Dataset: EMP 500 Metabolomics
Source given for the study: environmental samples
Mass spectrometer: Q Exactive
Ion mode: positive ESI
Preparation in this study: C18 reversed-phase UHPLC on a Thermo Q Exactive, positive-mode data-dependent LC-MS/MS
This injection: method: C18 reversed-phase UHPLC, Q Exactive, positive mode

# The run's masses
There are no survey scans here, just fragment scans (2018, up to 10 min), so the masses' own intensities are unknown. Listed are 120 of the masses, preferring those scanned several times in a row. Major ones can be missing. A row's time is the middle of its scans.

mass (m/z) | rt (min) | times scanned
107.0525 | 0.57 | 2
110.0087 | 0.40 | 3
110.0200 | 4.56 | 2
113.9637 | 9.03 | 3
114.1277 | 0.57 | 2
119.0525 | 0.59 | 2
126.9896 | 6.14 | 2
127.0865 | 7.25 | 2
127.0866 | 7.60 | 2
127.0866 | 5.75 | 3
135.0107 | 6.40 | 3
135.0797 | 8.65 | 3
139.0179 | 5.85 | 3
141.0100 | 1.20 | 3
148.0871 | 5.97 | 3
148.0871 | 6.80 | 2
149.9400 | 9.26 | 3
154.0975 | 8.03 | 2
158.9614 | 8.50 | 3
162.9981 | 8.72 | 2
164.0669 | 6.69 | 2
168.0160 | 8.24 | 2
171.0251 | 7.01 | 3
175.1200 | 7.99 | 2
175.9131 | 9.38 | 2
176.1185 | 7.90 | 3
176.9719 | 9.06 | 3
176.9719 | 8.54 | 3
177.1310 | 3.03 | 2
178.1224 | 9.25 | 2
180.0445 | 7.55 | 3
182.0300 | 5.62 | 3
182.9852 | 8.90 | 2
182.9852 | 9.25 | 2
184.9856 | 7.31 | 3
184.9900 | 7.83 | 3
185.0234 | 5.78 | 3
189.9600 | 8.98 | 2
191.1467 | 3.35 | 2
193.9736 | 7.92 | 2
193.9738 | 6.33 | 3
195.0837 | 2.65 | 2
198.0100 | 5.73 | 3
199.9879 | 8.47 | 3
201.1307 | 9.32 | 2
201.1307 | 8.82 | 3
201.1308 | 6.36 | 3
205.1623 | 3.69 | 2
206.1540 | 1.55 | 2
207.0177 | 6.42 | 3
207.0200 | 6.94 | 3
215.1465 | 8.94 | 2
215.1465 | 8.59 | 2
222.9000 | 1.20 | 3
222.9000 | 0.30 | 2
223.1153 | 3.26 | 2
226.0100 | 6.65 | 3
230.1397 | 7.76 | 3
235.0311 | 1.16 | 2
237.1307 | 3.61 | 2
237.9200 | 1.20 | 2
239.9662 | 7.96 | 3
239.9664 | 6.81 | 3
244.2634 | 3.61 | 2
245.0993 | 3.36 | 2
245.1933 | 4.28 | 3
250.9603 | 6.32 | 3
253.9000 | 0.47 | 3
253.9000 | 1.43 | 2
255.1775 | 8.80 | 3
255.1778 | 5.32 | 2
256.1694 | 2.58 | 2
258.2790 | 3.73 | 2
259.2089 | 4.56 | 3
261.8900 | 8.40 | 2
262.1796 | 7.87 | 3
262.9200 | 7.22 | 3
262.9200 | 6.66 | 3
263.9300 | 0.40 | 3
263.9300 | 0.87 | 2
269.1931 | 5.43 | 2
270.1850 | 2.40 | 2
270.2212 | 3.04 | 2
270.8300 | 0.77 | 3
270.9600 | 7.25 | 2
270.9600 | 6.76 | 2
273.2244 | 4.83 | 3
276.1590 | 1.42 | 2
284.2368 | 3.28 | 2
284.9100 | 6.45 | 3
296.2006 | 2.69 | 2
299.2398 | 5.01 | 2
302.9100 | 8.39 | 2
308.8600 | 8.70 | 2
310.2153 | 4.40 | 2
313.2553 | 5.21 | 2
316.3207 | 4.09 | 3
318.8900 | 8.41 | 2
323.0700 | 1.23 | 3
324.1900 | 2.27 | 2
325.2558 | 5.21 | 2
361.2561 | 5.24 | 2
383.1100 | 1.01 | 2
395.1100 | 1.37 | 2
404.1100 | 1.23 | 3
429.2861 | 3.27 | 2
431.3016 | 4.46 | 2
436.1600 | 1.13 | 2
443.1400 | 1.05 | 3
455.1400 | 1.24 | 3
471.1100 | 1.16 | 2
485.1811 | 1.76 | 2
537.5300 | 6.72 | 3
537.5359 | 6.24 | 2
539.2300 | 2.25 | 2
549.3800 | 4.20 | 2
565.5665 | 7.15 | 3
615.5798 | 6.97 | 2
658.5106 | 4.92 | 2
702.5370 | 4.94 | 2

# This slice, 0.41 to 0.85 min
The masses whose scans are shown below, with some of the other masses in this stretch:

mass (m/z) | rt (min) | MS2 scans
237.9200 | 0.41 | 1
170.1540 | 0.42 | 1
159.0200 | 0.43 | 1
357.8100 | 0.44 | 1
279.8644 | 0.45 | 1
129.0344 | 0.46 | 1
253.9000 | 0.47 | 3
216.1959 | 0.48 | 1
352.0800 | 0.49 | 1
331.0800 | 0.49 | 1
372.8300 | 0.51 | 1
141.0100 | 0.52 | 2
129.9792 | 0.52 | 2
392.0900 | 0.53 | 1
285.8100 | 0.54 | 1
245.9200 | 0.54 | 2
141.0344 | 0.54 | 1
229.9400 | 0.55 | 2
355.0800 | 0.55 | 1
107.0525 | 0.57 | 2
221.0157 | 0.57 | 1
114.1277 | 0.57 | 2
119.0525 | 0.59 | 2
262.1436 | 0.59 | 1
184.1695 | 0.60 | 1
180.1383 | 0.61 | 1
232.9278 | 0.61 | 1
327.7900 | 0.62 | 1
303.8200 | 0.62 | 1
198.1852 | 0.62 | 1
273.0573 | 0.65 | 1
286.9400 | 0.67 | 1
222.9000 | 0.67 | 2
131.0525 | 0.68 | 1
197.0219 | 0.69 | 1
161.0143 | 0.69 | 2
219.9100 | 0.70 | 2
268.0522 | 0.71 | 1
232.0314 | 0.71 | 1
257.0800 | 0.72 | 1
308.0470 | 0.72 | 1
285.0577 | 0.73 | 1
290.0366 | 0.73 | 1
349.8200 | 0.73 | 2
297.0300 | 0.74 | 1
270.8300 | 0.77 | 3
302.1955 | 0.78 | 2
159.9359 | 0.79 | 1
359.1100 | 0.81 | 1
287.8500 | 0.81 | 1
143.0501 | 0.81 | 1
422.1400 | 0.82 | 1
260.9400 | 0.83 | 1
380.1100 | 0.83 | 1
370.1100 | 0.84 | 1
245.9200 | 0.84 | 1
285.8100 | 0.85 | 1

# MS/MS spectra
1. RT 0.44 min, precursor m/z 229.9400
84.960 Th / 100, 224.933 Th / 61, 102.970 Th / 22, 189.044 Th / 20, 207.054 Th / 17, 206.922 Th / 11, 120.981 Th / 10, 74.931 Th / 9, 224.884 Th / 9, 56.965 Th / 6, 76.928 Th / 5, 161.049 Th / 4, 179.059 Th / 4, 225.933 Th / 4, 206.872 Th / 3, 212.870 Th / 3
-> Likely inorganic or metal-containing ion.

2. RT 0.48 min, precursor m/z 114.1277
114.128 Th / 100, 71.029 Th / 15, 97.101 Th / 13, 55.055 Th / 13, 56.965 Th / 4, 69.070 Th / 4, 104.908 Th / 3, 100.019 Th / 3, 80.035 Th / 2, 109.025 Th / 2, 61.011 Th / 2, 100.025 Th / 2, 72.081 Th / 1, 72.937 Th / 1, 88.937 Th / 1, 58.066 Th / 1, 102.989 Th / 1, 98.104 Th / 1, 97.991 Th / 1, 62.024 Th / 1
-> Ion formula C7H16N+; adduct and structure open.

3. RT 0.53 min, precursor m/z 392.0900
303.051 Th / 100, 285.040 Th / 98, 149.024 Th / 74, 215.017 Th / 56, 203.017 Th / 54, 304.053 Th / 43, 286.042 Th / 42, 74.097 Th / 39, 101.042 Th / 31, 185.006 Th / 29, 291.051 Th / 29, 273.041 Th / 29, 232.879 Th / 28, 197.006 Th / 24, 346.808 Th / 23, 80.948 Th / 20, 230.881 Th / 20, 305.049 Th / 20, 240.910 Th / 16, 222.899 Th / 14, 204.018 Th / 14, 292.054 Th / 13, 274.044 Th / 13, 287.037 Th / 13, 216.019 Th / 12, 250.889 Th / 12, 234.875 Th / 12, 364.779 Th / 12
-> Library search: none. No confident formula. By mass alone: 74.097 C4H12N+.

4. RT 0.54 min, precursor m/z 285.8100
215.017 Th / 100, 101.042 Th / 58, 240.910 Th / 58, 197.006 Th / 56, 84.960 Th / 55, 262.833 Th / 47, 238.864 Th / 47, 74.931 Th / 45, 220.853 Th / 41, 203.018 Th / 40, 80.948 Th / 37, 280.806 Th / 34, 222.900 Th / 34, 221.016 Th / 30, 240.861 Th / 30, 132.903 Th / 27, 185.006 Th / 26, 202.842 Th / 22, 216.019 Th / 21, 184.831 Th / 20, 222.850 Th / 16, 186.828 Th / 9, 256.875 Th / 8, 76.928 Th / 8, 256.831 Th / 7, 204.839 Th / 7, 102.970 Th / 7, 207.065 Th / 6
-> Likely inorganic or metal-containing ion.

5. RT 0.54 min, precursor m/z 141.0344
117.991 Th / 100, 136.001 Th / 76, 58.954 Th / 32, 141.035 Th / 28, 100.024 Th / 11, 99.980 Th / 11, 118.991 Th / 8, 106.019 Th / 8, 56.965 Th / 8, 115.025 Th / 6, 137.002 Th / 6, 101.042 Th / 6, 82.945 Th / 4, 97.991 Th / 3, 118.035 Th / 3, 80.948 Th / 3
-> Ion formula C5H10NaOS+; adduct and structure open. Another ion of the same compound would help confirm this. Much of the strong signal is not assigned to this ion.

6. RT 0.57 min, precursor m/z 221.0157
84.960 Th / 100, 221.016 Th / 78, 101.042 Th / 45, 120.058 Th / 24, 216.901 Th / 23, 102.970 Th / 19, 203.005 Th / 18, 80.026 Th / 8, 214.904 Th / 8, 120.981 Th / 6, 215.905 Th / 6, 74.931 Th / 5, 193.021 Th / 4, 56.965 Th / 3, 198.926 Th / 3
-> Reads as calcium adduct ion (CaC6H13O4S+).

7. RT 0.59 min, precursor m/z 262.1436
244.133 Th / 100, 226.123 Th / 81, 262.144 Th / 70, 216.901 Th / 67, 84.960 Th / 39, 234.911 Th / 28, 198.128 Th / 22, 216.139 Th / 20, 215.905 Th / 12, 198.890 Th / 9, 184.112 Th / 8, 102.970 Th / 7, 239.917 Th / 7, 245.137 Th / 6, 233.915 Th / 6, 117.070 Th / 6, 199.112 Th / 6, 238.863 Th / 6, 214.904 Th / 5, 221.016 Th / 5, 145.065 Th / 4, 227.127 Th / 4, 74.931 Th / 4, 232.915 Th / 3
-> Ion C15H20NO3+, likely [M+H]+ of C15H19NO3; structure open.
Assigned peaks: 262.144 precursor; 244.133 C15H18NO2+ (H2O lost); 226.123 C15H16NO+ (2 H2O lost); 216.139 C14H18NO+ (CH2O2 lost); 199.112 C14H15O+ (CH5NO2 lost); 198.128 C14H16N+ (CH2O2 + H2O lost); 184.112 C13H14N+ (C2H6O3 lost); 145.065 C10H9O+; 117.070 C9H9+

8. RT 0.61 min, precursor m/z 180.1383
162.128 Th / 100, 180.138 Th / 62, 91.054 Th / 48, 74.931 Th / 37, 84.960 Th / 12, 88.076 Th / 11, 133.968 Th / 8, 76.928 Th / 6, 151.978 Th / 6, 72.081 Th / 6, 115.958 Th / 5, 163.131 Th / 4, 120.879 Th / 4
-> Ion formula C11H18NO+; adduct and structure open. Likely class: Benzene and substituted derivatives.
Assigned peaks: 180.138 precursor; 162.128 C11H16N+ (H2O lost); 91.054 C7H7+ (C4H11NO lost); 88.076 C4H10NO+ (C7H8 lost); 72.081 C4H10N+

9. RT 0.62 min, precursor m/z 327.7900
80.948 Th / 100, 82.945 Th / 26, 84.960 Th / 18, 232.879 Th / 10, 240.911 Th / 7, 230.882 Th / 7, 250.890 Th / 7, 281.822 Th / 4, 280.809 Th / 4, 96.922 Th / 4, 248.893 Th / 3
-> Likely inorganic or metal-containing ion.

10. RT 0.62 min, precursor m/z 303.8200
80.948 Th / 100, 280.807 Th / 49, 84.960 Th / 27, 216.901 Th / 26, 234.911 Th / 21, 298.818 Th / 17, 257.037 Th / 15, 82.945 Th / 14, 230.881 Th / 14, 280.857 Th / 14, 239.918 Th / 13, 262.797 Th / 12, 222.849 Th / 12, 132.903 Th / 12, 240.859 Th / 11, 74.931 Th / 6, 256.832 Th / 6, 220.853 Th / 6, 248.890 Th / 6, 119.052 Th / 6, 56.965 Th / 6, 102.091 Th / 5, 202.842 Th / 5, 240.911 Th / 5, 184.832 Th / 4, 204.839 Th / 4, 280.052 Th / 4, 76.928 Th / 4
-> Likely inorganic or metal-containing ion.

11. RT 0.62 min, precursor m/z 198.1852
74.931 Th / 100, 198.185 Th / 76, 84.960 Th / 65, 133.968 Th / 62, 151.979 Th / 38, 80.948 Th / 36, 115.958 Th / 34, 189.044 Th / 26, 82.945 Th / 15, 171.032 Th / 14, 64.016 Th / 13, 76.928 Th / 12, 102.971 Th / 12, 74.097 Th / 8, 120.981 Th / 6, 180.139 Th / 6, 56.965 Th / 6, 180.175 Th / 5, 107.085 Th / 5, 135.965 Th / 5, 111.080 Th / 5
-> Tentative composition C12H24NO+. The call may need more than this one scan. Much of the strong signal is not assigned to this ion.

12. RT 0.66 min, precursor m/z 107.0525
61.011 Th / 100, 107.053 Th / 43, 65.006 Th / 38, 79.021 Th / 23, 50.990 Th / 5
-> Ion C4H11OS+, likely [M+H]+ of C4H10OS; structure open.
Ranked candidates for C4H10OS [M+H]+: Diethyl sulfoxide, CCS(=O)CC, p=31%; C=[SH](=O)CCC, p=4%; other, p=65%
Assigned peaks: 107.053 precursor; 79.021 C2H7OS+ (C2H4 lost); 65.006 CH5OS+ (C3H6 lost); 61.011 C2H5S+ (C2H6O lost); 50.990 H3OS+ (C4H8 lost)

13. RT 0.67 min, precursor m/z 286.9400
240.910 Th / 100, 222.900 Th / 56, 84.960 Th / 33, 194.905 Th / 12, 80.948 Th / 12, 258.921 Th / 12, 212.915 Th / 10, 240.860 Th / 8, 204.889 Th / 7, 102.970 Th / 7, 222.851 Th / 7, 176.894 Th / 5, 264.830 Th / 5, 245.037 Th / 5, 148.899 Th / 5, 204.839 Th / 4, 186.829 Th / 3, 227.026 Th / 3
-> Likely inorganic or metal-containing ion.

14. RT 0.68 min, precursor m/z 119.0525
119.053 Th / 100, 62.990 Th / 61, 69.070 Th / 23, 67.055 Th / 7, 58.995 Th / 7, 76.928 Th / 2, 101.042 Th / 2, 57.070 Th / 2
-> Ion C5H11OS+, likely [M+H]+ of C5H10OS; structure open.
Ranked candidates for C5H10OS [M+H]+: 3-methyl-1-sulfinylbutane, CC(C)CC=S=O, p=41%; 1-sulfinylpentane, CCCCC=[S+][O-] (in silico), p=6%; 2-methyl-1-sulfinylbutane, CCC(C)C=S=O, p=5%; other, p=48%
Assigned peaks: 119.053 precursor; 69.070 C5H9+ (H2OS lost); 67.055 C5H7+; 62.990 CH3OS+ (C4H8 lost); 58.995 C2H3S+ (C3H8O lost)

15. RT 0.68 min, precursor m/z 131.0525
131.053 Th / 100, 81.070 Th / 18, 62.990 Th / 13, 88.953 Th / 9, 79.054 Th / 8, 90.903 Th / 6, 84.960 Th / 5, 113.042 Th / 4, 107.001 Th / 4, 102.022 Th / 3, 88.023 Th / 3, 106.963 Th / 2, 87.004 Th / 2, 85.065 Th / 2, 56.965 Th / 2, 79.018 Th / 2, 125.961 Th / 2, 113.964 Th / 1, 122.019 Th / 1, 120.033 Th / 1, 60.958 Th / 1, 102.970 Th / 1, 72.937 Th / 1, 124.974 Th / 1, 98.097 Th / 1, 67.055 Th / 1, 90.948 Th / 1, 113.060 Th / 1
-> Ion C6H11OS+, likely [M+H]+ of C6H10OS; structure open.
Assigned peaks: 131.053 precursor; 113.042 C6H9S+ (H2O lost); 85.065 C5H9O+ (CH2S lost); 81.070 C6H9+ (H2OS lost); 79.054 C6H7+; 67.055 C5H7+ (CH4OS lost); 62.990 CH3OS+ (C5H8 lost)

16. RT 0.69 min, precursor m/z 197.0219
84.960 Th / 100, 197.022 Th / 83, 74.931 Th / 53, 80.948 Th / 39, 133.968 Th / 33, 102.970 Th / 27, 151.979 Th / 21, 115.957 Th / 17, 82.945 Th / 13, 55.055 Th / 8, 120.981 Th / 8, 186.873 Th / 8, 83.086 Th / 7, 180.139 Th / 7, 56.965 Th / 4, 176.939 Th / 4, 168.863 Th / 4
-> Likely inorganic or metal-containing ion.

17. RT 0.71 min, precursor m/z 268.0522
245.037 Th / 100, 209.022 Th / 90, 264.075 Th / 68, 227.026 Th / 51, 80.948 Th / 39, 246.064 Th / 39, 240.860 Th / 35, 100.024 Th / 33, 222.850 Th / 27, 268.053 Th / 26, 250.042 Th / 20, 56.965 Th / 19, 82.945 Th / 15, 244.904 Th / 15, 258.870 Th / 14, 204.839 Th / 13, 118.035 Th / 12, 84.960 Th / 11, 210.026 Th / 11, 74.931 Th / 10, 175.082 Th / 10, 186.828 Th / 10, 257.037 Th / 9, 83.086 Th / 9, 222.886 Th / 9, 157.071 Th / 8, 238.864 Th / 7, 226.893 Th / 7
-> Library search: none. No confident formula. Precursor loses H2O to 250.042.

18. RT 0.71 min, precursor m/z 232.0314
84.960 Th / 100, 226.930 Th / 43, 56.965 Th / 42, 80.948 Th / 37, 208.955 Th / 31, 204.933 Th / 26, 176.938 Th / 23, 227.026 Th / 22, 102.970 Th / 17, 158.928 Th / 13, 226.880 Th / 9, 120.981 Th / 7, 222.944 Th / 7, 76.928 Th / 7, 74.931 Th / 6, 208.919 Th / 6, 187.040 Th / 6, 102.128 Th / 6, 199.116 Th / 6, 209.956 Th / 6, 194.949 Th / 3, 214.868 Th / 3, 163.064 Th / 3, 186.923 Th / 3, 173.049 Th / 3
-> Likely inorganic or metal-containing ion.

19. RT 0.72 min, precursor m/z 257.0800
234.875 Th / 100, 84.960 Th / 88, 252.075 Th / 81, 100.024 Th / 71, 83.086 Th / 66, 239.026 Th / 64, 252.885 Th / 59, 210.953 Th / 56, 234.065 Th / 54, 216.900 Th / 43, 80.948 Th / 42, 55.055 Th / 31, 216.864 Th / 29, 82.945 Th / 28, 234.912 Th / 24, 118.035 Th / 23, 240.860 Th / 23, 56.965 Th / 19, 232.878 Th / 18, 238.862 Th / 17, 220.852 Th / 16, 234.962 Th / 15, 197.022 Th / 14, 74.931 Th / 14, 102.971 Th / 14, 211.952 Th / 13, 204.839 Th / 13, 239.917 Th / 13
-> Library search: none. No confident formula. By mass alone: 83.086 C6H11+, 55.055 C4H7+.

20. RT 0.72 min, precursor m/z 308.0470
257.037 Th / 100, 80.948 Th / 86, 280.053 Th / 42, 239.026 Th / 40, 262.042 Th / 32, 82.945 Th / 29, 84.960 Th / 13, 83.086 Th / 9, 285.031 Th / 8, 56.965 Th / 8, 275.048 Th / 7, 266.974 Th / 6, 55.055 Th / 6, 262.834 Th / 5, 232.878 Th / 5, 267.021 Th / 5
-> Tentative composition C18H11ClNO2+.

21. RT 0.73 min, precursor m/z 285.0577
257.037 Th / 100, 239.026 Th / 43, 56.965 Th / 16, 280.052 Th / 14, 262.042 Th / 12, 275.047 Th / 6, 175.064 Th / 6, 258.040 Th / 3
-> Likely metal adduct ion.

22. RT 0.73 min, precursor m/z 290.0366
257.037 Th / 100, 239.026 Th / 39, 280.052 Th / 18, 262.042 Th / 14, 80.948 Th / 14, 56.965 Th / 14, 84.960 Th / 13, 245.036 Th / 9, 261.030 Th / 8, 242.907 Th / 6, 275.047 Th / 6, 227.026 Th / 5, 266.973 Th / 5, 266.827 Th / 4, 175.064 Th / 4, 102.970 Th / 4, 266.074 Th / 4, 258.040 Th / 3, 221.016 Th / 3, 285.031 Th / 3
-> Likely metal adduct ion.

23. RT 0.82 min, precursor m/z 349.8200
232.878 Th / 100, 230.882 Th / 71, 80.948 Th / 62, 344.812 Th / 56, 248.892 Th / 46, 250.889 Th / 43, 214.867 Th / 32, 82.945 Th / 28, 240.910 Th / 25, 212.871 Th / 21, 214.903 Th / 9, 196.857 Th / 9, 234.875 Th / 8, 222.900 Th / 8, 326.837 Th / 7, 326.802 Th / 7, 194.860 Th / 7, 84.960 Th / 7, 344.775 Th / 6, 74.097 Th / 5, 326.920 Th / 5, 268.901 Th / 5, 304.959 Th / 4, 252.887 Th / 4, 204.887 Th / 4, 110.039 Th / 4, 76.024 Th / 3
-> Likely inorganic or metal-containing ion.

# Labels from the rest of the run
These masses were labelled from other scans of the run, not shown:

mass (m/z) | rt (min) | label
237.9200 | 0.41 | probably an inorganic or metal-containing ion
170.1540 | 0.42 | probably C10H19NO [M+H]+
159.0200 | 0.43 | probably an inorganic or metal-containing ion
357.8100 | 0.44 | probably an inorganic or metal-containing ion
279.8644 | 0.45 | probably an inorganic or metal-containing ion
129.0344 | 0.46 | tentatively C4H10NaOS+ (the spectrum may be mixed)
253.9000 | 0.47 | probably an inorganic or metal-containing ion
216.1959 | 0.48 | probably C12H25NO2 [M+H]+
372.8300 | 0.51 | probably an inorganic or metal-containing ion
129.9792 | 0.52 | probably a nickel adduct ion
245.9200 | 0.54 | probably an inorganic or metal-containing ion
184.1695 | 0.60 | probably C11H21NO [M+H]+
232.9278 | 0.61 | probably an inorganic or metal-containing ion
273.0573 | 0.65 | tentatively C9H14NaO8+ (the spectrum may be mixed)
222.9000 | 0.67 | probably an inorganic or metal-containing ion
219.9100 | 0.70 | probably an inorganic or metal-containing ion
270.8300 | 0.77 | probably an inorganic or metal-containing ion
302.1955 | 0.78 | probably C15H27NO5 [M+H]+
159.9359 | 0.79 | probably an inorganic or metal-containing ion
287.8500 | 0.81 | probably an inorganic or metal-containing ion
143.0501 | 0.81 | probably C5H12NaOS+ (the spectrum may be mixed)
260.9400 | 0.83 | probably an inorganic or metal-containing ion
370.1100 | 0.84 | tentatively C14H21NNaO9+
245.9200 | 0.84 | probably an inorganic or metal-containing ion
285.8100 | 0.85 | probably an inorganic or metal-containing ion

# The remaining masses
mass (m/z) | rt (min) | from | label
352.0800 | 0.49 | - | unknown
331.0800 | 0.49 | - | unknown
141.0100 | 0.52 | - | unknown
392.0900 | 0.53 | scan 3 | unknown
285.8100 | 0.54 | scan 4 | probably an inorganic or metal-containing ion
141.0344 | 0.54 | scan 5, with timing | probably [M+Na]+ of the molecule that gives 119.0525 (C5H10OS)
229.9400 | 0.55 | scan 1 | probably an inorganic or metal-containing ion
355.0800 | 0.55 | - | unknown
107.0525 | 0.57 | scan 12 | probably C4H10OS [M+H]+
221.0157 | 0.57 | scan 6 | probably a calcium adduct ion
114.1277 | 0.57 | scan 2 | probably C7H16N+
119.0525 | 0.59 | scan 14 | probably C5H10OS [M+H]+
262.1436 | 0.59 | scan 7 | probably C15H19NO3 [M+H]+
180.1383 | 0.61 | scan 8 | C11H18NO+
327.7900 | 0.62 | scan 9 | probably an inorganic or metal-containing ion
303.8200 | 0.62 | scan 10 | probably an inorganic or metal-containing ion
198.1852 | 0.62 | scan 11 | tentatively C12H24NO+ (the spectrum may be mixed)
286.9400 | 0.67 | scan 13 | probably an inorganic or metal-containing ion
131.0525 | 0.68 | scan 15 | probably C6H10OS [M+H]+
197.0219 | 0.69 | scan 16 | probably an inorganic or metal-containing ion
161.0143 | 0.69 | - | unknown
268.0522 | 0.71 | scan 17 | unknown
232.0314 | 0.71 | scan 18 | probably an inorganic or metal-containing ion
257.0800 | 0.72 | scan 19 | unknown
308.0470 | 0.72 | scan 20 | tentatively C18H11ClNO2+
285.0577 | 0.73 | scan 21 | probably a metal adduct ion
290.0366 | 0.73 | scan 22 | probably a metal adduct ion
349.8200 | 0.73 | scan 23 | probably an inorganic or metal-containing ion
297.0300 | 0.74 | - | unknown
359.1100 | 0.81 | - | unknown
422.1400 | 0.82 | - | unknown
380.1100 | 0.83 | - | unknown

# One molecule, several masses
- At 0.59 min, 2 masses probably come from one molecule, C5H10OS: 119.0525 [M+H]+ and 141.0344 [M+Na]+.